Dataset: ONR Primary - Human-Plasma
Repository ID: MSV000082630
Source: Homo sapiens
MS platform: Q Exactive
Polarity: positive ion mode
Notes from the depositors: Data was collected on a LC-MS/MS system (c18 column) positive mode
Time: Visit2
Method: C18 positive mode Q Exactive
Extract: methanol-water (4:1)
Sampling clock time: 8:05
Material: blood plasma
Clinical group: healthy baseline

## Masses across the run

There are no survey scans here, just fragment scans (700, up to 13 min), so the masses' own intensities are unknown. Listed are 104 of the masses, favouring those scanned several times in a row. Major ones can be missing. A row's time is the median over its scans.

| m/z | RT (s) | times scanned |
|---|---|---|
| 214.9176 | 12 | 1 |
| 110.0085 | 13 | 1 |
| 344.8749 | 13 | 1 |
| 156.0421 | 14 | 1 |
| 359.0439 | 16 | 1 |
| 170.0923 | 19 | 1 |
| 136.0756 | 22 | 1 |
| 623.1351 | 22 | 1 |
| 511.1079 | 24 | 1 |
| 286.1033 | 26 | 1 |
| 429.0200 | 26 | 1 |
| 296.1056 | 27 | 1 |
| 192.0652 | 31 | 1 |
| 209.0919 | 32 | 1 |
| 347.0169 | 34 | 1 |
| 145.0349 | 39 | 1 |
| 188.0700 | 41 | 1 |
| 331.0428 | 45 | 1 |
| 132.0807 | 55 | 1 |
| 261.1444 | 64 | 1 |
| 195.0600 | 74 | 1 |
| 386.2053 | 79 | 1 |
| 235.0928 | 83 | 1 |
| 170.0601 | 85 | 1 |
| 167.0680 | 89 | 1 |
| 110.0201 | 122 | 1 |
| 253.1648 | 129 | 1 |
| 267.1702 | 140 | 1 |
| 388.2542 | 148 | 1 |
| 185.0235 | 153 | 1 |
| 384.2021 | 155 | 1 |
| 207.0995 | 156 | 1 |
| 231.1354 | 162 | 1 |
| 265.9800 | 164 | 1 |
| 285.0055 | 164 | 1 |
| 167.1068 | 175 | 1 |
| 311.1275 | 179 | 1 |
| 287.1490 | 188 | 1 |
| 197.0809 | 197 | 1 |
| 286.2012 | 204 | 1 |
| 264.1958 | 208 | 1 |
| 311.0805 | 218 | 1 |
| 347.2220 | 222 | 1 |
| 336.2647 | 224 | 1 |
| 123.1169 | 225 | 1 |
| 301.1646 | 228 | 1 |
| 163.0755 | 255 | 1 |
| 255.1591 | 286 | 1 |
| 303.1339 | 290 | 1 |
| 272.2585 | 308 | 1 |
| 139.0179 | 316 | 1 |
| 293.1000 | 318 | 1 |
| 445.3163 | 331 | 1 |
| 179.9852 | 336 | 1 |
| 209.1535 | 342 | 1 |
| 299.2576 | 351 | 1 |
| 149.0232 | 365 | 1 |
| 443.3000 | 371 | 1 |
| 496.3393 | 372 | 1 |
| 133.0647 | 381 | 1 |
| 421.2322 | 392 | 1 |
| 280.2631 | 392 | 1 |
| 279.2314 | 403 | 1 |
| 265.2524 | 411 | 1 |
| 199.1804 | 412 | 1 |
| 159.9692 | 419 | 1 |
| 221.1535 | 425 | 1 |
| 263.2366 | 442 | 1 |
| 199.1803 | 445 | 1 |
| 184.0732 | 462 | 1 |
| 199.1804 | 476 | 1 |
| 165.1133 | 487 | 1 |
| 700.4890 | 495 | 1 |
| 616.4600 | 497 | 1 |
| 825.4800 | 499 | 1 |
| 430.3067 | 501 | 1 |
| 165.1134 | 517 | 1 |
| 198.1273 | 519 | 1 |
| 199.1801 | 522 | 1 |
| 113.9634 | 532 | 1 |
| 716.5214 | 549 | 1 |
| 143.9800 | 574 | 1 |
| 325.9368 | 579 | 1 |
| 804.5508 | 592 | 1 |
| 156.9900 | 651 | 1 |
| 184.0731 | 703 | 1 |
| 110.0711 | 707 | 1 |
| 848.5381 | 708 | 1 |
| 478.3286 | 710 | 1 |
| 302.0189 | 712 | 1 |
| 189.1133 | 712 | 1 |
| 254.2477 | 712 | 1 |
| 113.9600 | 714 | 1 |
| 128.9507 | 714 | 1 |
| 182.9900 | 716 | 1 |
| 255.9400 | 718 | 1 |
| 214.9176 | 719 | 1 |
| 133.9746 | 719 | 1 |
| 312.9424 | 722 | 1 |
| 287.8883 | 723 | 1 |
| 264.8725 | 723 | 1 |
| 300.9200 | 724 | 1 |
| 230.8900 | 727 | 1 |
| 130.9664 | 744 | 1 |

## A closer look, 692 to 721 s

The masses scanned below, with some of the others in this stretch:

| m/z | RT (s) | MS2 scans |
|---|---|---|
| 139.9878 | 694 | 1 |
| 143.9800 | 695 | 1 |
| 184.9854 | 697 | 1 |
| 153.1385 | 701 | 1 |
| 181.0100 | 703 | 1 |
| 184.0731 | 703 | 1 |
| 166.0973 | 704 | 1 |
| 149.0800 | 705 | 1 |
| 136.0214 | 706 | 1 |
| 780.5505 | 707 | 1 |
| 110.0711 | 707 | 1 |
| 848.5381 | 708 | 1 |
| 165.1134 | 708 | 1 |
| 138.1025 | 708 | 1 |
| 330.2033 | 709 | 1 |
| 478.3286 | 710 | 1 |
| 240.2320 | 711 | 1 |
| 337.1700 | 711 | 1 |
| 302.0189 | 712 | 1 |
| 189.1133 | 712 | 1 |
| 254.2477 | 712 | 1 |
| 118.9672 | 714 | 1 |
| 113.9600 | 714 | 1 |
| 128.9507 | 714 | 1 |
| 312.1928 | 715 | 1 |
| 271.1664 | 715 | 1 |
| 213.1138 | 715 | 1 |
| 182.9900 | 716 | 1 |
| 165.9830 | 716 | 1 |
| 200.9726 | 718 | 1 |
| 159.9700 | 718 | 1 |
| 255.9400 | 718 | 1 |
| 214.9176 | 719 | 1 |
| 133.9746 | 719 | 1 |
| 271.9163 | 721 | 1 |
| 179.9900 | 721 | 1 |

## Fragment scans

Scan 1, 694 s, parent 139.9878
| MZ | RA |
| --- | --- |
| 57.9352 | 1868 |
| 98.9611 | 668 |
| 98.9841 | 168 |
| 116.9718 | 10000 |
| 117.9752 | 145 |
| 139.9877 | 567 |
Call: Reads as inorganic or metal-containing ion. Estimated probability 0.80.

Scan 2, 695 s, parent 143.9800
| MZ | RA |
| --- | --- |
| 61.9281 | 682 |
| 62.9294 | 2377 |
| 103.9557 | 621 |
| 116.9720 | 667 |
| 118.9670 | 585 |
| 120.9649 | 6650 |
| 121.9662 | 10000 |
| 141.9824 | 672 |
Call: Reads as inorganic or metal-containing ion. Estimated probability 0.80.

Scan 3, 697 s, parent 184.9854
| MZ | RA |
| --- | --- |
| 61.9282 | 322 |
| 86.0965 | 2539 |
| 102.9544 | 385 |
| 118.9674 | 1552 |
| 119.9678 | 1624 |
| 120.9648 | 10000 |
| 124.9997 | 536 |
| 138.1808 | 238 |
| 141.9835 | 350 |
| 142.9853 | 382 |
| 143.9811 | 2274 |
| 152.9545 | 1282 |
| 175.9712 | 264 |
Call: Reads as inorganic or metal-containing ion. Estimated probability 0.80.

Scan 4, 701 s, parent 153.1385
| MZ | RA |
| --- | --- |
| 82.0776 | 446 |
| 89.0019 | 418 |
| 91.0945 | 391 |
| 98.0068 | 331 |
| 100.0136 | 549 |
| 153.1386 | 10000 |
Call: Tentative composition C9H17N2+.

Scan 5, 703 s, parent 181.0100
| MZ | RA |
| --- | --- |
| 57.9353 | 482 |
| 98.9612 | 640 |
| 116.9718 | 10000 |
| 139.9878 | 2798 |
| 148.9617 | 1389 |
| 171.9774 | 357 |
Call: Reads as inorganic or metal-containing ion. Estimated probability 0.80.

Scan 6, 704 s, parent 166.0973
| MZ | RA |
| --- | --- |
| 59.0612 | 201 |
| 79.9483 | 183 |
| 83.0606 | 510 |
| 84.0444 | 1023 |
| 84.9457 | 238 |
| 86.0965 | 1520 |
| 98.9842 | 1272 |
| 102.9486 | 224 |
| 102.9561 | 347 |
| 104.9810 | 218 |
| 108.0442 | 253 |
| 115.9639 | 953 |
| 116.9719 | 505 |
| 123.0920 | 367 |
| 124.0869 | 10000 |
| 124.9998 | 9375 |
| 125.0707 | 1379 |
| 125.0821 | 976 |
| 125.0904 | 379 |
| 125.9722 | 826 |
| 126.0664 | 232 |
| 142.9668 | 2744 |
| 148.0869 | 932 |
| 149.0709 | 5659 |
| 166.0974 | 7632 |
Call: Tentative composition C8H12N3O+. Estimated probability 0.59.
Fragment ions:
  83.0606 = C4H7N2+ (loss of C4H5NO)
  84.0444 = C4H6NO+ (loss of C4H6N2)
  124.0869 = C6H10N3+ (loss of C2H2O)
  125.0707 = C6H9N2O+ (loss of C2H3N)
  148.0869 = C8H10N3+ (loss of H2O)
  149.0709 = C8H9N2O+ (loss of NH3)
  166.0974 = C8H12N3O+ (precursor)

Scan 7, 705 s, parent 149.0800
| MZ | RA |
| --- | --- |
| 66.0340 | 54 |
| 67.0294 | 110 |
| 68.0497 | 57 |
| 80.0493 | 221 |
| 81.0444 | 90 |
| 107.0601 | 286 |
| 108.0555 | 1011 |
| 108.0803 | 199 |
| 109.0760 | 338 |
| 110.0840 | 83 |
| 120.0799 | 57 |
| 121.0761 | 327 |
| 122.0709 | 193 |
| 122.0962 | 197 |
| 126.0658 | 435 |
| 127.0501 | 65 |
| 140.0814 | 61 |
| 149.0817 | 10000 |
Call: By mass alone: 122.0709 C6H8N3+, 108.0555 C5H6N3+, 107.0601 C6H7N2+, 81.0444 C4H5N2+, 80.0493 C5H6N+, 68.0497 C4H6N+, 67.0294 C3H3N2+, 66.0340 C4H4N+.

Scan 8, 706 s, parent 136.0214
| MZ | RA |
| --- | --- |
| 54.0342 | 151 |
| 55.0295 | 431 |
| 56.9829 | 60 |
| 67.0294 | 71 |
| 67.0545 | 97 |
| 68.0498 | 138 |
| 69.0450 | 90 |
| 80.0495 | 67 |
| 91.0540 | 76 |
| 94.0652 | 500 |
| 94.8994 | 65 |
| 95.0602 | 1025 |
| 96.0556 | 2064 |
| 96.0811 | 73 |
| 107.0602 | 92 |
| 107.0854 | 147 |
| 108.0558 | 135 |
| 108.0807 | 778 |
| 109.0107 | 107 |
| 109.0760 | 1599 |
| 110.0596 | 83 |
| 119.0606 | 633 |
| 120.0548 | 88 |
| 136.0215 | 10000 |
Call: Reads as inorganic or metal-containing ion. A better scan would help confirm this. Estimated probability 0.76.

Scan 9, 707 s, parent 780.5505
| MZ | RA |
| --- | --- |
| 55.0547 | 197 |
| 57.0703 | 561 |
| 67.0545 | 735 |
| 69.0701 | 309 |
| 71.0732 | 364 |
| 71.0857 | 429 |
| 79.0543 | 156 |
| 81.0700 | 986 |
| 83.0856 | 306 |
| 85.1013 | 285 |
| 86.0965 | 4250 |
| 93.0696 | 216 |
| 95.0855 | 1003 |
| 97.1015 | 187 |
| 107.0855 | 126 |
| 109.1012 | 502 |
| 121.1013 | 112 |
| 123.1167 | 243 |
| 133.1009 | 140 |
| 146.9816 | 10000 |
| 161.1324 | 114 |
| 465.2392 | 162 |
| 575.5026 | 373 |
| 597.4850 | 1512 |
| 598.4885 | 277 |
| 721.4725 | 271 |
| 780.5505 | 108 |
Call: Likely formula C42H80NO8P ([M+Na]+, ion C42H80NNaO8P+). Estimated probability 0.82.
Fragment ions:
  57.0703 = C4H9+
  67.0545 = C5H7+
  71.0857 = C5H11+
  81.0700 = C6H9+
  86.0965 = C5H12N+
  95.0855 = C7H11+
  109.1012 = C8H13+
  146.9816 = C2H5NaO4P+
  780.5505 = C42H80NNaO8P+ (precursor)

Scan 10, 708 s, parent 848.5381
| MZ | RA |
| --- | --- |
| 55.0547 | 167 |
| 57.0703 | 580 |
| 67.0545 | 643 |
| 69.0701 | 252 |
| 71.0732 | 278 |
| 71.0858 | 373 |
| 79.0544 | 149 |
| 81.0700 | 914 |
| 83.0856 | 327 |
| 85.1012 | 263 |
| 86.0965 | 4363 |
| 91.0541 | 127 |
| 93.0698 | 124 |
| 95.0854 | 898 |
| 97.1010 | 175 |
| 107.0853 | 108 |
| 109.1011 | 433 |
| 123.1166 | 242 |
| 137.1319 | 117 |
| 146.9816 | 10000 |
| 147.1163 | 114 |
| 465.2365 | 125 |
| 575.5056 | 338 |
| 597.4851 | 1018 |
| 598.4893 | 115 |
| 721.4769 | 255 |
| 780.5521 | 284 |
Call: By mass alone: 95.0854 C7H11+, 86.0965 C5H12N+, 81.0700 C6H9+, 67.0545 C5H7+, 57.0703 C4H9+.

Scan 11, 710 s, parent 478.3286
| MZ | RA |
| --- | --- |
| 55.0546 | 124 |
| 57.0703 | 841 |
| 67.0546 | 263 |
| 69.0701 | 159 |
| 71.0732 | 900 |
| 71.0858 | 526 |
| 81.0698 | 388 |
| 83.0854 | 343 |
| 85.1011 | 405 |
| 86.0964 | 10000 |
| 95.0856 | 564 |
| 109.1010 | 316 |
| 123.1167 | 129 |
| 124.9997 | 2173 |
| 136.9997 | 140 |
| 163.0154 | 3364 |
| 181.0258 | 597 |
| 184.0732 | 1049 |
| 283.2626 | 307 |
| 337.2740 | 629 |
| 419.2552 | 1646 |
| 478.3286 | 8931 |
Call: Likely the lipid LPC 16:0 (C24H50NO7P, [M+H-H2O]+). Estimated probability 0.82.
Fragment ions:
  57.0703 = C4H9+
  71.0858 = C5H11+
  85.1011 = C6H13+
  86.0964 = C5H12N+
  95.0856 = C7H11+
  124.9997 = C2H6O4P+
  163.0154 = C5H8O4P+
  181.0258 = C5H10O5P+
  184.0732 = C5H15NO4P+
  337.2740 = C21H37O3+
  419.2552 = C21H40O6P+ (loss of C3H9N)
  478.3286 = C24H49NO6P+ (precursor)

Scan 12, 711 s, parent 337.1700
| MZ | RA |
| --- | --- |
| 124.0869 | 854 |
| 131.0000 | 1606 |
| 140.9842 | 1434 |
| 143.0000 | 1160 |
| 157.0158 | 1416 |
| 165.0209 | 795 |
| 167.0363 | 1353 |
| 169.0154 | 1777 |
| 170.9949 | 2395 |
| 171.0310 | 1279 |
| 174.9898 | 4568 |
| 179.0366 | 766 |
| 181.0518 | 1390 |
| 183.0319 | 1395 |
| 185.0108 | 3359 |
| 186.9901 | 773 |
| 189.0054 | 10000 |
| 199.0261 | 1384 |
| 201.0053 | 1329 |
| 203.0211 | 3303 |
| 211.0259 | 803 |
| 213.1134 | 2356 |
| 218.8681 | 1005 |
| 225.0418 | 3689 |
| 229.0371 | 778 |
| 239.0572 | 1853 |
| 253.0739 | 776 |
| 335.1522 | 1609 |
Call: Probably not a sample metabolite as such: nickel adduct ion, NiC15H35O2S+. Estimated probability 0.66.

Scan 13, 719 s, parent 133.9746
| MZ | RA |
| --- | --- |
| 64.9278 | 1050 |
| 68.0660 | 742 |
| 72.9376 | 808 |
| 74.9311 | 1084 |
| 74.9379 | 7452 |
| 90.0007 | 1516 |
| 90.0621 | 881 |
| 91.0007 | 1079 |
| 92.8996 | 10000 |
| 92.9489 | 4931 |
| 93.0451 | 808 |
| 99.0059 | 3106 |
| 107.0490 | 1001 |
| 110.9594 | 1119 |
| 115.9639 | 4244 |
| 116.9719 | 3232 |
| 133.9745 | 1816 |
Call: Mass differences fit H2O to 115.9639.

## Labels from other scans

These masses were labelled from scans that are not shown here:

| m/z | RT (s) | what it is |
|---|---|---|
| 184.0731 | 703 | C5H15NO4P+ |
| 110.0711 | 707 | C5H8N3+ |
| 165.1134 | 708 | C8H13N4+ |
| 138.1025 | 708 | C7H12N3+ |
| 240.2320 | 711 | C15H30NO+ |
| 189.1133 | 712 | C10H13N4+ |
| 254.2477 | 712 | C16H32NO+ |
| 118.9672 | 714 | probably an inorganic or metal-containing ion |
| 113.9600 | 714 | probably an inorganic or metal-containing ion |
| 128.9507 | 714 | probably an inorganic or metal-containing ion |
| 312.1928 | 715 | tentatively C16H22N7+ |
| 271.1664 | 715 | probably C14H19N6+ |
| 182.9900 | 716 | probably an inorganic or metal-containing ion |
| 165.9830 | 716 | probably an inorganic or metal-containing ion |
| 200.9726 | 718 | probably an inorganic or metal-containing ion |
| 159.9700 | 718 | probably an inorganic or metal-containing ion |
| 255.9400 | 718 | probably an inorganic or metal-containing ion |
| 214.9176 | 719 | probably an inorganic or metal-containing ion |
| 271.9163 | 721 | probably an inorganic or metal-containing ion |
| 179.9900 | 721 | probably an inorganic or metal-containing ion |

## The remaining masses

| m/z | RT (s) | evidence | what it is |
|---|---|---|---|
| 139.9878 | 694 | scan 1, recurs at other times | probably an inorganic or metal-containing ion (perhaps background, or a peak's tail) |
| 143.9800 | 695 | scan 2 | probably an inorganic or metal-containing ion |
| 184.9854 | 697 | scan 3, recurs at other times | probably an inorganic or metal-containing ion (perhaps background, or a peak's tail) |
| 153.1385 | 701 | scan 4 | tentatively C9H17N2+ |
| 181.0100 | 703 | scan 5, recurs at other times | probably an inorganic or metal-containing ion (perhaps background, or a peak's tail) |
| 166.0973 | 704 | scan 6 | tentatively C8H12N3O+ |
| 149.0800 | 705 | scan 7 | not assigned |
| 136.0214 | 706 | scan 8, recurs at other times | probably an inorganic or metal-containing ion (perhaps background, or a peak's tail) |
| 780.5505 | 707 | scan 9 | probably C42H80NO8P [M+Na]+ |
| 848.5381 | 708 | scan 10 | not assigned |
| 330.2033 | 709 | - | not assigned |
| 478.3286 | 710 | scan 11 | likely LPC 16:0, C24H50NO7P [M+H-H2O]+ |
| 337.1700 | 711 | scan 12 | probably a nickel adduct ion |
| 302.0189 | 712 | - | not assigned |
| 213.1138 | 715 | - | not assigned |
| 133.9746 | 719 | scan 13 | not assigned |